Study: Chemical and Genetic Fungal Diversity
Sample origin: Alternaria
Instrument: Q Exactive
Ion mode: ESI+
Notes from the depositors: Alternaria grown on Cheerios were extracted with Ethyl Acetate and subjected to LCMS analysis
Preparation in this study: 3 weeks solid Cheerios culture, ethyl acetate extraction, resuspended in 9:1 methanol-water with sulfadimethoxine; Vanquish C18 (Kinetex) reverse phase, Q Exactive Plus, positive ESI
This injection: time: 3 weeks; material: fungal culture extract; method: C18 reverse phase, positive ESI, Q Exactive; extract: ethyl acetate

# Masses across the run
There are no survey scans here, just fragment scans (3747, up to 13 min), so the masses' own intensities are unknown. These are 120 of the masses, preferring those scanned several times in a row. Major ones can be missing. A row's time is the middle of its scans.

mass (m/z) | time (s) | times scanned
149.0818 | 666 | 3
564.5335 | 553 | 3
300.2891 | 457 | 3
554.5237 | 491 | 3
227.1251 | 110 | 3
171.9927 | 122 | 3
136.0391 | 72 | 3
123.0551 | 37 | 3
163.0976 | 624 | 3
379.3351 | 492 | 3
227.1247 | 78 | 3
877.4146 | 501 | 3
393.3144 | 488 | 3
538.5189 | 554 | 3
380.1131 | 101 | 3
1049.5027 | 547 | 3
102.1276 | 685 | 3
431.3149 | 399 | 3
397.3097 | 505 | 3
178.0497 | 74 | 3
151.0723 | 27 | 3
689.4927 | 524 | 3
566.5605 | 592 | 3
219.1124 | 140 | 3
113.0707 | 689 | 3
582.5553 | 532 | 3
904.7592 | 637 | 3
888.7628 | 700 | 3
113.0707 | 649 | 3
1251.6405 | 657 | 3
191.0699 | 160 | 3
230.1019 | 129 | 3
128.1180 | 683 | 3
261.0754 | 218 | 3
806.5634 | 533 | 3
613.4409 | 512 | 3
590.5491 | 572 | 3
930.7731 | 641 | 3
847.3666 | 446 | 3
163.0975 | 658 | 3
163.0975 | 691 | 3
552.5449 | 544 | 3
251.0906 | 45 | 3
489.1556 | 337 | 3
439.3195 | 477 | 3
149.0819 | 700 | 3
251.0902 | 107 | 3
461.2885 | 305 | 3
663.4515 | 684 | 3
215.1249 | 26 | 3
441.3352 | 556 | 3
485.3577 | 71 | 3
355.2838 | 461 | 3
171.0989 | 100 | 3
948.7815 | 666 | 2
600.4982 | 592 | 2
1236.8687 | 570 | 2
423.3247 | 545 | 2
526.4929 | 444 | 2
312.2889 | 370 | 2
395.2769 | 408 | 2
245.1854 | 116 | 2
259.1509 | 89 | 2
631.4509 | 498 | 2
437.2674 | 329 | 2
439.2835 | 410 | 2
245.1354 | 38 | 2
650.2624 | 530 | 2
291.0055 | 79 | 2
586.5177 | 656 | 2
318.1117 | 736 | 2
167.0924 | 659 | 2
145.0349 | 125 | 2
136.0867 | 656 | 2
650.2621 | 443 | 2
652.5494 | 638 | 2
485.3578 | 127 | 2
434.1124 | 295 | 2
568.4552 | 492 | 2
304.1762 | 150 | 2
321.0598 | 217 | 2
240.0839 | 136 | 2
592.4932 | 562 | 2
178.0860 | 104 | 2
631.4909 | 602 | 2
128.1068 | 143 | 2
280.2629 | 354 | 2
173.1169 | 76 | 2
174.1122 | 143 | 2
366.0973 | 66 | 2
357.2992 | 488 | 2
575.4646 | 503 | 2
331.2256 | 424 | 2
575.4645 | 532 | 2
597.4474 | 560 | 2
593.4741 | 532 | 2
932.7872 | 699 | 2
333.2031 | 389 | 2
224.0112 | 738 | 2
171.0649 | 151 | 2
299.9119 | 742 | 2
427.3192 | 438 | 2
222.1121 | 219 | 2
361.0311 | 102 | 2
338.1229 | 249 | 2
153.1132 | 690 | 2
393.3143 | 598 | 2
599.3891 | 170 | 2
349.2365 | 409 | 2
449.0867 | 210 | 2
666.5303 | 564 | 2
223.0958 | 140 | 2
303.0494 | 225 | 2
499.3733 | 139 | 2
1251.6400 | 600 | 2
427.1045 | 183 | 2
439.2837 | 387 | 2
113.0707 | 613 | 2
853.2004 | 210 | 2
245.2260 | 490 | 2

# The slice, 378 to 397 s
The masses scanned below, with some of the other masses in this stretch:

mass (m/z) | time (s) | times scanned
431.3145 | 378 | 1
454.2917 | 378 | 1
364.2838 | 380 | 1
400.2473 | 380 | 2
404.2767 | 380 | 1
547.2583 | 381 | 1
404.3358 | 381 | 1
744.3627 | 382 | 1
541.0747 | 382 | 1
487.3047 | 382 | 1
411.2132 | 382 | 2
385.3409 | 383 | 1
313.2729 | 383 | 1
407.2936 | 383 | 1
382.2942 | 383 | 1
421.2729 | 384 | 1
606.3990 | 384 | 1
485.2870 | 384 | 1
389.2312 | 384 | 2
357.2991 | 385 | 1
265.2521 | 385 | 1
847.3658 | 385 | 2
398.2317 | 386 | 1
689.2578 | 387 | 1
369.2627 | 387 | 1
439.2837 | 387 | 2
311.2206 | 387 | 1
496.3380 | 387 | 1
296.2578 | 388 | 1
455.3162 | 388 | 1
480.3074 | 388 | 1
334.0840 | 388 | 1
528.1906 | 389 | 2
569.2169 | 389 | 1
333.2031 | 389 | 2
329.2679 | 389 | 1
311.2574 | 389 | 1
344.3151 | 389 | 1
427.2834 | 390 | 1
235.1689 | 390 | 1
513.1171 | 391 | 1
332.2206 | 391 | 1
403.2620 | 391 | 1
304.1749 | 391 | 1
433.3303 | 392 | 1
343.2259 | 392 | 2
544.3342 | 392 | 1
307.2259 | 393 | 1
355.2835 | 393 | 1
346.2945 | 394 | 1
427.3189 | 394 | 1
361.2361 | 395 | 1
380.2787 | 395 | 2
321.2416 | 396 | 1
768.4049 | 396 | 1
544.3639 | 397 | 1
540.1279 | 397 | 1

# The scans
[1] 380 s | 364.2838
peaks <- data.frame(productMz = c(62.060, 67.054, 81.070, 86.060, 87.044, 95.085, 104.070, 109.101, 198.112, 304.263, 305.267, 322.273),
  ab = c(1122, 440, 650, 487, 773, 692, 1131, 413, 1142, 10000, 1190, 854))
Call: The ion is C22H38NO3+. (p = 0.99).
Ranked candidates for C22H37NO3 [M+H]+:
  CCC=CCC=CCC=CCCCCCCCC(=O)NCCOC(C)=O (in silico) (10%)
  other (90%)
Fragment ions:
  m/z 62.060 C2H8NO+
  m/z 67.054 C5H7+
  m/z 81.070 C6H9+
  m/z 86.060 C4H8NO+
  m/z 87.044 C4H7O2+
  m/z 95.085 C7H11+
  m/z 104.070 C4H10NO2+
  m/z 109.101 C8H13+
  m/z 198.112 C10H16NO3+
  m/z 304.263 C20H34NO+ (loss of C2H4O2)
  m/z 322.273 C20H36NO2+ (loss of C2H2O)

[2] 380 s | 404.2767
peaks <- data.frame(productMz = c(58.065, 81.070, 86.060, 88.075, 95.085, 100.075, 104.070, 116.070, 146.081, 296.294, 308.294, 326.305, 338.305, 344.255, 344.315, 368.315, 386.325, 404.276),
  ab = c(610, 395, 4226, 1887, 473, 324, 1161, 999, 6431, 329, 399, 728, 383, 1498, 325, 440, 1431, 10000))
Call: The ion is C22H39NNaO4+. Another ion of the same compound would help confirm this. (p = 0.91).
Fragment ions:
  m/z 58.065 C3H8N+
  m/z 81.070 C6H9+
  m/z 86.060 C4H8NO+
  m/z 88.075 C4H10NO+
  m/z 95.085 C7H11+
  m/z 100.075 C5H10NO+
  m/z 104.070 C4H10NO2+
  m/z 116.070 C5H10NO2+
  m/z 146.081 C6H12NO3+
  m/z 296.294 C19H38NO+
  m/z 308.294 C20H38NO+ (loss of C2HNaO3)
  m/z 344.255 C20H35NNaO2+ (loss of C2H4O2)
  m/z 404.276 C22H39NNaO4+ precursor

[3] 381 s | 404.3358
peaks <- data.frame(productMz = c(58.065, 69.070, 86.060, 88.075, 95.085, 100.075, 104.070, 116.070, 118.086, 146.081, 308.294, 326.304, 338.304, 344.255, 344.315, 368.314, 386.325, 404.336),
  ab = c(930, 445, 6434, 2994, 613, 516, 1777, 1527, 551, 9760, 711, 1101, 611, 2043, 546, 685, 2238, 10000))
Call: The ion is C22H46NO5+. (p = 0.98).
Fragment ions:
  m/z 58.065 C3H8N+
  m/z 69.070 C5H9+
  m/z 86.060 C4H8NO+
  m/z 88.075 C4H10NO+
  m/z 95.085 C7H11+
  m/z 100.075 C5H10NO+
  m/z 104.070 C4H10NO2+
  m/z 116.070 C5H10NO2+
  m/z 118.086 C5H12NO2+
  m/z 146.081 C6H12NO3+
  m/z 308.294 C20H38NO+
  m/z 326.304 C20H40NO2+ (loss of C2H6O3)
  m/z 338.304 C21H40NO2+
  m/z 344.315 C20H42NO3+ (loss of C2H4O2)
  m/z 368.314 C22H42NO3+ (loss of 2 H2O)
  m/z 386.325 C22H44NO4+ (loss of H2O)
  m/z 404.336 C22H46NO5+ precursor

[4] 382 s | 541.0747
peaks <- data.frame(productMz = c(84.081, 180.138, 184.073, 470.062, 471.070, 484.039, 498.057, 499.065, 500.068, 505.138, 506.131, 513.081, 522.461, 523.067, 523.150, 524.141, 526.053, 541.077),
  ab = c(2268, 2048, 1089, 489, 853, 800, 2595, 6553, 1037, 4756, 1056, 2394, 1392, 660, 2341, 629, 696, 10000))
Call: Precursor loses CO to 513.081, C2H2O to 499.065. Fragments with one fitting formula: 84.081 C5H10N+.

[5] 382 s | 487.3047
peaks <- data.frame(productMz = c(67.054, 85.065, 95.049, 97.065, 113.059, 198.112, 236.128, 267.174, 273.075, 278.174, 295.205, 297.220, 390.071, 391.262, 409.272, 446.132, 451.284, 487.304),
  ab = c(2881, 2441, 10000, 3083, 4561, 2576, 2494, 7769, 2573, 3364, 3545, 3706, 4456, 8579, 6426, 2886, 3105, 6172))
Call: The ion is C29H43O6+. (p = 0.99).
Fragment ions:
  m/z 67.054 C5H7+
  m/z 85.065 C5H9O+
  m/z 95.049 C6H7O+
  m/z 97.065 C6H9O+
  m/z 113.059 C6H9O2+
  m/z 267.174 C19H23O+
  m/z 273.075 C15H13O5+
  m/z 295.205 C21H27O+
  m/z 297.220 C21H29O+
  m/z 391.262 C27H35O2+
  m/z 409.272 C27H37O3+ (loss of C2H6O3)
  m/z 451.284 C29H39O4+ (loss of 2 H2O)
  m/z 487.304 C29H43O6+ precursor

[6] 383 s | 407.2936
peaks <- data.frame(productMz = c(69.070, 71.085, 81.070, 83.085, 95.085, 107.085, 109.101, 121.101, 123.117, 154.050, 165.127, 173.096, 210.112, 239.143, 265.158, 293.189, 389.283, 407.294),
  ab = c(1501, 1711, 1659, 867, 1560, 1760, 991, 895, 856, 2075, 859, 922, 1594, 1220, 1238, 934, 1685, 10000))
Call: The ion is C28H39O2+. This scan alone may not settle the call. (p = 0.96).
Fragment ions:
  m/z 69.070 C5H9+
  m/z 71.085 C5H11+
  m/z 81.070 C6H9+
  m/z 83.085 C6H11+
  m/z 95.085 C7H11+
  m/z 107.085 C8H11+
  m/z 109.101 C8H13+
  m/z 123.117 C9H15+
  m/z 165.127 C11H17O+
  m/z 173.096 C12H13O+
  m/z 239.143 C17H19O+
  m/z 265.158 C19H21O+
  m/z 293.189 C21H25O+
  m/z 389.283 C28H37O+ (loss of H2O)
  m/z 407.294 C28H39O2+ precursor

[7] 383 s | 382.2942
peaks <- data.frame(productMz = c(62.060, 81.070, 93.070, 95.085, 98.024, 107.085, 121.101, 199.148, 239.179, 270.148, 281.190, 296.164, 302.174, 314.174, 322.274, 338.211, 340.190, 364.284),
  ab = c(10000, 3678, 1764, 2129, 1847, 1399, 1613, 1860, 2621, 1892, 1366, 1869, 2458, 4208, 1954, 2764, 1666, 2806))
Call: The ion is C22H40NO4+. (p = 0.98).
Fragment ions:
  m/z 62.060 C2H8NO+
  m/z 81.070 C6H9+
  m/z 93.070 C7H9+
  m/z 95.085 C7H11+
  m/z 98.024 C4H4NO2+
  m/z 107.085 C8H11+
  m/z 199.148 C15H19+
  m/z 322.274 C20H36NO2+ (loss of C2H4O2)
  m/z 364.284 C22H38NO3+ (loss of H2O)

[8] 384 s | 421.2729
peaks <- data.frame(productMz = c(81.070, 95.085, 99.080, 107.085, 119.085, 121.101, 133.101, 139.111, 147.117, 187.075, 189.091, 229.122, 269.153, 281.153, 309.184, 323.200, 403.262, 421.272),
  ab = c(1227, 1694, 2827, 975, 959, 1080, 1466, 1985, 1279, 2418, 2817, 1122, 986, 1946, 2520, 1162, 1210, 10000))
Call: The ion is C28H37O3+. This scan alone may not settle the call. (p = 0.97).
Fragment ions:
  m/z 81.070 C6H9+
  m/z 95.085 C7H11+
  m/z 99.080 C6H11O+
  m/z 107.085 C8H11+
  m/z 119.085 C9H11+
  m/z 133.101 C10H13+
  m/z 139.111 C9H15O+
  m/z 147.117 C11H15+
  m/z 187.075 C12H11O2+
  m/z 189.091 C12H13O2+
  m/z 229.122 C15H17O2+
  m/z 269.153 C18H21O2+
  m/z 281.153 C19H21O2+
  m/z 309.184 C21H25O2+
  m/z 323.200 C22H27O2+ (loss of C6H10O)
  m/z 403.262 C28H35O2+ (loss of H2O)
  m/z 421.272 C28H37O3+ precursor

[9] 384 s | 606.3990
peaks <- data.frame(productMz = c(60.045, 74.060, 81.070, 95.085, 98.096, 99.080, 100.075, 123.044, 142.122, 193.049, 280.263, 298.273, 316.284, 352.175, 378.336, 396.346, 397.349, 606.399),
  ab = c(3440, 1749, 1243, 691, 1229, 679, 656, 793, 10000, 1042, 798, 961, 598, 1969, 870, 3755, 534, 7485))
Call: Best ion formula, uncertain: C34H56NO8+. (p = 0.63).
Fragment ions:
  m/z 60.045 C2H6NO+
  m/z 74.060 C3H8NO+
  m/z 81.070 C6H9+
  m/z 95.085 C7H11+
  m/z 98.096 C6H12N+
  m/z 99.080 C6H11O+
  m/z 100.075 C5H10NO+
  m/z 123.044 C7H7O2+
  m/z 142.122 C8H16NO+
  m/z 193.049 C10H9O4+
  m/z 280.263 C18H34NO+
  m/z 298.273 C18H36NO2+
  m/z 316.284 C18H38NO3+
  m/z 352.175 C18H26NO6+
  m/z 378.336 C24H44NO2+
  m/z 396.346 C24H46NO3+
  m/z 606.399 C34H56NO8+ precursor

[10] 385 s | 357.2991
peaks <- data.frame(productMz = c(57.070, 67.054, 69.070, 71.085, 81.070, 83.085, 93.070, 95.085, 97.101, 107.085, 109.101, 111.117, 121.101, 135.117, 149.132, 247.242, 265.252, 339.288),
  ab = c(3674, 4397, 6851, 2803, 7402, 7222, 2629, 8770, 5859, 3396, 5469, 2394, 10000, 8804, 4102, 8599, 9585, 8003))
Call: The ion is C21H41O4+. (p = 1.00).
Fragment ions:
  m/z 57.070 C4H9+
  m/z 67.054 C5H7+
  m/z 69.070 C5H9+
  m/z 71.085 C5H11+
  m/z 81.070 C6H9+
  m/z 83.085 C6H11+
  m/z 93.070 C7H9+
  m/z 95.085 C7H11+
  m/z 97.101 C7H13+
  m/z 107.085 C8H11+
  m/z 109.101 C8H13+
  m/z 111.117 C8H15+
  m/z 135.117 C10H15+
  m/z 149.132 C11H17+
  m/z 247.242 C18H31+
  m/z 265.252 C18H33O+ (loss of C3H8O3)
  m/z 339.288 C21H39O3+ (loss of H2O)

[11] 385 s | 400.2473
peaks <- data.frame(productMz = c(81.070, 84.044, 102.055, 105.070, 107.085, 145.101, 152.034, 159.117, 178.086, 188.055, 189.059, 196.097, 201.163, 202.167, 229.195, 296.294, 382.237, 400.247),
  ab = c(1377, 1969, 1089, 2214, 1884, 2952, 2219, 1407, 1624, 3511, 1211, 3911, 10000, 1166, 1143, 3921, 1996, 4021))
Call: Likely Altersetin, CC=CC=CC1C=CC2CC(C)CCC2C1(C)C(O)=C1C(=O)NC(C(C)O)C1=O (C24H33NO4, [M+H]+). (p = 0.79). Likely class: Pyrrolines.
Ranked candidates for C24H33NO4 [M+H]+:
  Altersetin, CC=CC=CC1C=CC2CC(C)CCC2C1(C)C(O)=C1C(=O)NC(C(C)O)C1=O (79%)
  CC=CC=CC1C=CC2CC(C)CCC2C1(C)C(O)=C1C(=O)C(CO)N(C)C1=O (10%)
  other (11%)
Fragment ions:
  m/z 81.070 C6H9+
  m/z 84.044 C4H6NO+
  m/z 102.055 C4H8NO2+
  m/z 105.070 C8H9+
  m/z 107.085 C8H11+
  m/z 145.101 C11H13+
  m/z 152.034 C7H6NO3+
  m/z 159.117 C12H15+
  m/z 178.086 C10H12NO2+
  m/z 196.097 C10H14NO3+
  m/z 201.163 C15H21+
  m/z 229.195 C17H25+
  m/z 382.237 C24H32NO3+ (loss of H2O)
  m/z 400.247 C24H34NO4+ precursor

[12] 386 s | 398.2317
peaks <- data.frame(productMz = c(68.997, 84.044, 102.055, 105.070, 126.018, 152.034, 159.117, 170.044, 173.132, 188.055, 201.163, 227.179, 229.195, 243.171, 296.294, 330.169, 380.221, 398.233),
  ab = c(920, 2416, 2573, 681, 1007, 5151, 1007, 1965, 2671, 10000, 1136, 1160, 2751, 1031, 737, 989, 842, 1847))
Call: Ion C24H32NO4+, likely [M+H]+ of C24H31NO4; structure open. (p = 0.94).
Ranked candidates for C24H31NO4 [M+H]+:
  Altercrasin E, CC=CC1C=C2C=CC3CC(C)CCC3C2(C)C(=O)C12C(=O)NC(C(C)O)C2=O (15%)
  CC=CC=CC1C=CC2CC(C)C=CC2C1(C)C(O)=C1C(=O)NC(C(C)O)C1=O (in silico) (10%)
  other (75%)
Fragment ions:
  m/z 68.997 C3HO2+
  m/z 84.044 C4H6NO+
  m/z 102.055 C4H8NO2+
  m/z 105.070 C8H9+
  m/z 126.018 C5H4NO3+
  m/z 152.034 C7H6NO3+
  m/z 159.117 C12H15+
  m/z 170.044 C7H8NO4+
  m/z 173.132 C13H17+
  m/z 201.163 C15H21+
  m/z 227.179 C17H23+
  m/z 229.195 C17H25+
  m/z 330.169 C19H24NO4+ (loss of C5H8)
  m/z 380.221 C24H30NO3+ (loss of H2O)
  m/z 398.233 C24H32NO4+ precursor

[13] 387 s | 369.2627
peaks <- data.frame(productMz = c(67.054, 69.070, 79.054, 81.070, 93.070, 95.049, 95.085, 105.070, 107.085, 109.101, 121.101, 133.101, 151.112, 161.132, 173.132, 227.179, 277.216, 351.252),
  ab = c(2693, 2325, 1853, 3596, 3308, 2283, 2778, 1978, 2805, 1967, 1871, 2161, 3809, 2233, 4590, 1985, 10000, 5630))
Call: Tentatively the lipid MG 18:3;O (C21H36O5, [M+H]+). (p = 0.55).
Fragment ions:
  m/z 67.054 C5H7+
  m/z 69.070 C5H9+
  m/z 79.054 C6H7+
  m/z 81.070 C6H9+
  m/z 93.070 C7H9+
  m/z 95.049 C6H7O+
  m/z 95.085 C7H11+
  m/z 105.070 C8H9+
  m/z 107.085 C8H11+
  m/z 109.101 C8H13+
  m/z 133.101 C10H13+
  m/z 151.112 C10H15O+
  m/z 161.132 C12H17+
  m/z 173.132 C13H17+
  m/z 277.216 C18H29O2+ (loss of C3H8O3)
  m/z 351.252 C21H35O4+ (loss of H2O)

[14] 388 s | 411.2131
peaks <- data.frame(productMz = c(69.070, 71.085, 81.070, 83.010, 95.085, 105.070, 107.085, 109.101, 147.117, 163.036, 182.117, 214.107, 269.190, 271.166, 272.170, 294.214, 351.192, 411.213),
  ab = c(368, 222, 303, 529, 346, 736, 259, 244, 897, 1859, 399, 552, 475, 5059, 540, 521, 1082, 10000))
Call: Ion C23H32NaO5+, likely [M+Na]+ of C23H32O5; structure open. (p = 0.90).
Ranked candidates for C23H32O5 [M+Na]+:
  Tricycloalternarene b, CC(=O)OCC(C)=CCCC(C)C1=CCC2(C)OC3=C(CC12)C(=O)C(O)CC3 (11%)
  other (89%)
Fragment ions:
  m/z 69.070 C5H9+
  m/z 71.085 C5H11+
  m/z 81.070 C6H9+
  m/z 83.010 C2H4NaO2+
  m/z 95.085 C7H11+
  m/z 105.070 C8H9+
  m/z 107.085 C8H11+
  m/z 109.101 C8H13+
  m/z 147.117 C11H15+
  m/z 163.036 C7H8NaO3+
  m/z 269.190 C19H25O+
  m/z 271.166 C16H24NaO2+
  m/z 351.192 C21H28NaO3+ (loss of C2H4O2)
  m/z 411.213 C23H32NaO5+ precursor

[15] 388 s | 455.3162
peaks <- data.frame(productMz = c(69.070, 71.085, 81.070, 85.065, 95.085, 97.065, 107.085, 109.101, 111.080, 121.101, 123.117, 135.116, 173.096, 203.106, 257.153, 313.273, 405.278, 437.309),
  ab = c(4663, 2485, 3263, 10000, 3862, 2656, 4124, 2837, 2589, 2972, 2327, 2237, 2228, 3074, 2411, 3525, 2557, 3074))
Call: The ion is C29H43O4+. (p = 0.97).
Fragment ions:
  m/z 69.070 C5H9+
  m/z 71.085 C5H11+
  m/z 81.070 C6H9+
  m/z 85.065 C5H9O+
  m/z 95.085 C7H11+
  m/z 97.065 C6H9O+
  m/z 107.085 C8H11+
  m/z 109.101 C8H13+
  m/z 111.080 C7H11O+
  m/z 123.117 C9H15+
  m/z 135.116 C10H15+
  m/z 173.096 C12H13O+
  m/z 203.106 C13H15O2+
  m/z 257.153 C17H21O2+
  m/z 313.273 C19H37O3+
  m/z 405.278 C28H37O2+

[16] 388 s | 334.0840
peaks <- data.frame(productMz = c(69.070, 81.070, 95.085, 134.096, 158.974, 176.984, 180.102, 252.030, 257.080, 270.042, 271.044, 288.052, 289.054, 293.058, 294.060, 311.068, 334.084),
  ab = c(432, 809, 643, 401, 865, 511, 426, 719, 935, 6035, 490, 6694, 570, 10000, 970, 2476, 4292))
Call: Fragments with one fitting formula: 95.085 C7H11+, 81.070 C6H9+.

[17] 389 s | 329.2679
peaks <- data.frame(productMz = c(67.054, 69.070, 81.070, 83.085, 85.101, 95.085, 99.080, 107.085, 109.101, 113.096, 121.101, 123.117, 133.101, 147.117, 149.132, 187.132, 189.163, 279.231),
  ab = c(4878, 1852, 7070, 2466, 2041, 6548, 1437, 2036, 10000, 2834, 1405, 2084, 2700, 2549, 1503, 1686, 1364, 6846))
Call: Tentatively the lipid FA 19:1;O2 (C19H36O4, [M+H]+). (p = 0.52).
Fragment ions:
  m/z 67.054 C5H7+
  m/z 69.070 C5H9+
  m/z 81.070 C6H9+
  m/z 83.085 C6H11+
  m/z 85.101 C6H13+
  m/z 95.085 C7H11+
  m/z 99.080 C6H11O+
  m/z 107.085 C8H11+
  m/z 109.101 C8H13+
  m/z 113.096 C7H13O+
  m/z 123.117 C9H15+
  m/z 133.101 C10H13+
  m/z 147.117 C11H15+
  m/z 149.132 C11H17+
  m/z 187.132 C10H19O3+
  m/z 279.231 C18H31O2+

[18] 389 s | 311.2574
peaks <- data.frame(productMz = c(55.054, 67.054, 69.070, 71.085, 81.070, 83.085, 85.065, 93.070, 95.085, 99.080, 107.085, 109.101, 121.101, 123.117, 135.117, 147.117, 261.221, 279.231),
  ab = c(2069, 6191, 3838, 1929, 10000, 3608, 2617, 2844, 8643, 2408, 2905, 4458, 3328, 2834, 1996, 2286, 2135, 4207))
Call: Comes out with scan 17, and the two masses fit one molecule, C19H36O4, as [M+H]+ there and [M+H-H2O]+ here. The ion is then C19H35O3+.
Fragment ions:
  m/z 55.054 C4H7+
  m/z 67.054 C5H7+
  m/z 69.070 C5H9+
  m/z 71.085 C5H11+
  m/z 81.070 C6H9+
  m/z 83.085 C6H11+
  m/z 85.065 C5H9O+
  m/z 93.070 C7H9+
  m/z 95.085 C7H11+
  m/z 99.080 C6H11O+
  m/z 107.085 C8H11+
  m/z 109.101 C8H13+
  m/z 123.117 C9H15+
  m/z 135.117 C10H15+
  m/z 147.117 C11H15+
  m/z 261.221 C18H29O+
  m/z 279.231 C18H31O2+ (loss of CH4O)

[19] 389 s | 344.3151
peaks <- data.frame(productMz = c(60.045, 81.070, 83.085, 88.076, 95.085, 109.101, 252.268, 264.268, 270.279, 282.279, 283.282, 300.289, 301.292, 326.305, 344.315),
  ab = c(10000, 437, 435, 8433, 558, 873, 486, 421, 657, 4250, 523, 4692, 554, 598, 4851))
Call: Ion C20H42NO3+, likely [M+H]+ of C20H41NO3; structure open. (p = 0.70).
Ranked candidates for C20H41NO3 [M+H]+:
  4-(hydroxymethyl)-2-methyl-6-tetradecyl-1,3-oxazinan-5-ol, CCCCCCCCCCCCCCC1OC(C)NC(CO)C1O (39%)
  other (61%)
Fragment ions:
  m/z 60.045 C2H6NO+
  m/z 81.070 C6H9+
  m/z 83.085 C6H11+
  m/z 88.076 C4H10NO+
  m/z 95.085 C7H11+
  m/z 109.101 C8H13+
  m/z 252.268 C17H34N+ (loss of C3H8O3)
  m/z 264.268 C18H34N+
  m/z 270.279 C17H36NO+ (loss of C3H6O2)
  m/z 282.279 C18H36NO+ (loss of C2H6O2)
  m/z 300.289 C18H38NO2+ (loss of C2H4O)
  m/z 326.305 C20H40NO2+ (loss of H2O)
  m/z 344.315 C20H42NO3+ precursor

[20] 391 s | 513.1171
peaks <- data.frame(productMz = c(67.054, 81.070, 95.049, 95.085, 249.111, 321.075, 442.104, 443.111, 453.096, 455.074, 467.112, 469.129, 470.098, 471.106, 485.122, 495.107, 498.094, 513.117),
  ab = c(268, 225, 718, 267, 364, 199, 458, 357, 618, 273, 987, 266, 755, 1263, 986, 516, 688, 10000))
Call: The ion is C29H21O9+. (p = 0.93).
Fragment ions:
  m/z 67.054 C5H7+
  m/z 81.070 C6H9+
  m/z 95.049 C6H7O+
  m/z 321.075 C19H13O5+
  m/z 442.104 C26H18O7+•
  m/z 443.111 C26H19O7+ (loss of C3H2O2)
  m/z 453.096 C27H17O7+ (loss of C2H4O2)
  m/z 467.112 C28H19O7+ (loss of CH2O2)
  m/z 470.098 C27H18O8+•
  m/z 471.106 C27H19O8+ (loss of C2H2O)
  m/z 485.122 C28H21O8+ (loss of CO)
  m/z 495.107 C29H19O8+ (loss of H2O)
  m/z 498.094 C28H18O9+•
  m/z 513.117 C29H21O9+ precursor

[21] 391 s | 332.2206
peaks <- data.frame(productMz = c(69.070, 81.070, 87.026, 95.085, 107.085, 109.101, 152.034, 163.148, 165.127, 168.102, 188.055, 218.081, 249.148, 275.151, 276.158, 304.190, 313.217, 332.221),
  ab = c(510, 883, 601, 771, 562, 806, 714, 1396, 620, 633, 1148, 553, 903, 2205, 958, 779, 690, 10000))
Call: Best ion formula, uncertain: C20H30NO3+. (p = 0.65).
Fragment ions:
  m/z 69.070 C5H9+
  m/z 81.070 C6H9+
  m/z 95.085 C7H11+
  m/z 107.085 C8H11+
  m/z 109.101 C8H13+
  m/z 152.034 C7H6NO3+
  m/z 163.148 C12H19+
  m/z 165.127 C11H17O+
  m/z 168.102 C9H14NO2+
  m/z 218.081 C12H12NO3+
  m/z 249.148 C15H21O3+ (loss of C5H9N)
  m/z 275.151 C16H21NO3+•
  m/z 276.158 C16H22NO3+ (loss of C4H8)
  m/z 304.190 C18H26NO3+ (loss of C2H4)
  m/z 332.221 C20H30NO3+ precursor

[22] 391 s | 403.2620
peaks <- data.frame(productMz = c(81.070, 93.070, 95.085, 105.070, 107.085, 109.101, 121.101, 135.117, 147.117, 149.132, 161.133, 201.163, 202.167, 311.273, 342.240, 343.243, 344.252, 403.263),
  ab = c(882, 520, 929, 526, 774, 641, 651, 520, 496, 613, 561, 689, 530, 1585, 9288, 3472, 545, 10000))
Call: Best ion formula, uncertain: C28H35O2+. Another ion of the same compound would help confirm this.

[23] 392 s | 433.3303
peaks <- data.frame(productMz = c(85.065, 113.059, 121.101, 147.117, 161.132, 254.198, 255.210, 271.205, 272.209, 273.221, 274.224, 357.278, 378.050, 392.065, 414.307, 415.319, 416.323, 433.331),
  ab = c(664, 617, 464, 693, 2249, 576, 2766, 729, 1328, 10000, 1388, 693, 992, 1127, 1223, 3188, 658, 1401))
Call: The ion is C27H45O4+. (p = 0.99).
Fragment ions:
  m/z 85.065 C5H9O+
  m/z 113.059 C6H9O2+
  m/z 147.117 C11H15+
  m/z 161.132 C12H17+
  m/z 255.210 C19H27+
  m/z 271.205 C19H27O+
  m/z 273.221 C19H29O+
  m/z 357.278 C24H37O2+ (loss of C3H8O2)
  m/z 415.319 C27H43O3+ (loss of H2O)
  m/z 433.331 C27H45O4+ precursor

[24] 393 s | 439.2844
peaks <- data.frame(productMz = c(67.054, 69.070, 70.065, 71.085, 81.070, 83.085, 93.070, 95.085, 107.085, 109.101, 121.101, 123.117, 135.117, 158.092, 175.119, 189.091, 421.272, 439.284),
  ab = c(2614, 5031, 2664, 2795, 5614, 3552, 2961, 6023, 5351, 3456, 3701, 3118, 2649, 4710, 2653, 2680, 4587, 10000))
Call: Fragments with one fitting formula: 158.092 C6H12N3O2+, 135.117 C10H15+, 123.117 C9H15+, 109.101 C8H13+, 107.085 C8H11+, 95.085 C7H11+, 93.070 C7H9+, 83.085 C6H11+, 81.070 C6H9+, 71.085 C5H11+, 70.065 C4H8N+, 69.070 C5H9+, 67.054 C5H7+.

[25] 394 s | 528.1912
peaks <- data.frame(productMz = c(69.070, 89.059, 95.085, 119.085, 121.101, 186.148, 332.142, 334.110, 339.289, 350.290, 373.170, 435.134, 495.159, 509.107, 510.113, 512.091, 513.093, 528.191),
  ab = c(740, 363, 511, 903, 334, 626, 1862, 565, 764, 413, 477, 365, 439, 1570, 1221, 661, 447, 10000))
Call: Tentatively Adavivint, CC(C)CC(=O)Nc1cncc(-c2ccc3[nH]nc(-c4nc5c(-c6cccc(F)c6)cncc5[nH]4)c3c2)c1 (C29H24FN7O, [M+Na]+). (p = 0.58).
Ranked candidates for C29H24FN7O [M+Na]+:
  Adavivint, CC(C)CC(=O)Nc1cncc(-c2ccc3[nH]nc(-c4nc5c(-c6cccc(F)c6)cncc5[nH]4)c3c2)c1 (58%)
  other (42%)
Fragment ions:
  m/z 69.070 C5H9+
  m/z 95.085 C7H11+
  m/z 119.085 C9H11+
  m/z 334.110 C18H13FN5O+
  m/z 528.191 C29H24FN7NaO+ precursor

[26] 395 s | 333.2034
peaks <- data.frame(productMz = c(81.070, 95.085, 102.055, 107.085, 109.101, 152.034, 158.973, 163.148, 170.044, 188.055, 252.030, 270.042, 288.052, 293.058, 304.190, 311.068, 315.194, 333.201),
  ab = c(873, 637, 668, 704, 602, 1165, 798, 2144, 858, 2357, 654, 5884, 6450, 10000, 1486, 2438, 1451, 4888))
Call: Best ion formula, uncertain: C18H30NaO4+. Much of the strong signal is not assigned to this ion.

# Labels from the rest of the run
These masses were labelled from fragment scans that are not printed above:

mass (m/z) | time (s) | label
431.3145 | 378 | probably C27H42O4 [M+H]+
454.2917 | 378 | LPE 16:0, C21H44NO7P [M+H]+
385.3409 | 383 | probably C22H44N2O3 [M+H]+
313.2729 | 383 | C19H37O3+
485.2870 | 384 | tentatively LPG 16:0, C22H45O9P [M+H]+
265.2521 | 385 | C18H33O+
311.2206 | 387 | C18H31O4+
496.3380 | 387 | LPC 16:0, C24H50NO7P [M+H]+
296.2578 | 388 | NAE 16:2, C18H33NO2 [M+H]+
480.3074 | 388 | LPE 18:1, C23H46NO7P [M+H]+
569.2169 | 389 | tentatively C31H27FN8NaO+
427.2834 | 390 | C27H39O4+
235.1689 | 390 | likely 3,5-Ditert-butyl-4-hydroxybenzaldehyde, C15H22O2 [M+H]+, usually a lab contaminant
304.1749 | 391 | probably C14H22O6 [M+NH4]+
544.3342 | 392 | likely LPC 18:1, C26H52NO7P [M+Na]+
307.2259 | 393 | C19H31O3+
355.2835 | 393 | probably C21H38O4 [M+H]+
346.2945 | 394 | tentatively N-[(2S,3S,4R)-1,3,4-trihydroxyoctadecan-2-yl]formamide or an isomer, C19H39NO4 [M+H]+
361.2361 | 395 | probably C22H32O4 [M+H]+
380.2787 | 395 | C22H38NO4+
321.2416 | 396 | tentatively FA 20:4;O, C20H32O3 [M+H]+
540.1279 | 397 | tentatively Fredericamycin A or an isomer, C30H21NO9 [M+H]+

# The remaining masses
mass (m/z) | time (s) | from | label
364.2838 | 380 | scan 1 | C22H38NO3+
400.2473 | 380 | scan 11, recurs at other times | likely Altersetin, C24H33NO4 [M+H]+ (perhaps background, or a peak's tail)
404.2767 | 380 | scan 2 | probably C22H39NNaO4+
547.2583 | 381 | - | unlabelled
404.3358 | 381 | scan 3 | C22H46NO5+
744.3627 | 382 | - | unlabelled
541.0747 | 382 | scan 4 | unlabelled
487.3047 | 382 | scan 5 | C29H43O6+
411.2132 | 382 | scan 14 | probably C23H32O5 [M+Na]+
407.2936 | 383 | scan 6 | probably C28H39O2+
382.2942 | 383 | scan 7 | C22H40NO4+
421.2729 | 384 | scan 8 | probably C28H37O3+
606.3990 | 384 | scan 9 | tentatively C34H56NO8+
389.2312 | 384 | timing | probably [M+H]+ of the molecule that gives 411.2132 (C23H32O5)
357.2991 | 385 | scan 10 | C21H41O4+
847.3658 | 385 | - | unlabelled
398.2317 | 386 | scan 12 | probably C24H31NO4 [M+H]+
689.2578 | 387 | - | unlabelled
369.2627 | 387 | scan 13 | tentatively MG 18:3;O, C21H36O5 [M+H]+
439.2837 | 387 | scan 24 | unlabelled
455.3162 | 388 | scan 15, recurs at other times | C29H43O4+ (perhaps background, or a peak's tail)
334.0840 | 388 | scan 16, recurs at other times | unlabelled (perhaps background, or a peak's tail)
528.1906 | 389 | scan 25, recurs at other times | tentatively Adavivint, C29H24FN7O [M+Na]+ (perhaps background, or a peak's tail)
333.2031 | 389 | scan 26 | tentatively C18H30NaO4+ (the spectrum may be mixed)
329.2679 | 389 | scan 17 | tentatively FA 19:1;O2, C19H36O4 [M+H]+
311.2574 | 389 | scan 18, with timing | probably [M+H-H2O]+ of the molecule that gives 329.2679 (tentatively FA 19:1;O2)
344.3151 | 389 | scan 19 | probably C20H41NO3 [M+H]+
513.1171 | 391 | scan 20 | C29H21O9+
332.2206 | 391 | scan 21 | tentatively C20H30NO3+
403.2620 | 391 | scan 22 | tentatively C28H35O2+
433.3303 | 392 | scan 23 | C27H45O4+
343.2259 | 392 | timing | probably [M+H-H2O]+ of the molecule that gives 361.2361 (C22H32O4)
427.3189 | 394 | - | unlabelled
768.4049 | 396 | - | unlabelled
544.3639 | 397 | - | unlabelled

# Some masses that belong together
- At 382 s, 2 masses probably come from one molecule, C23H32O5: 411.2132 [M+Na]+ and 389.2312 [M+H]+.
- At 389 s, 2 masses probably come from one molecule, tentatively FA 19:1;O2 (C19H36O4): 329.2679 [M+H]+ and 311.2574 [M+H-H2O]+.
- At 395 s, 2 masses probably come from one molecule, C22H32O4: 361.2361 [M+H]+ and 343.2259 [M+H-H2O]+.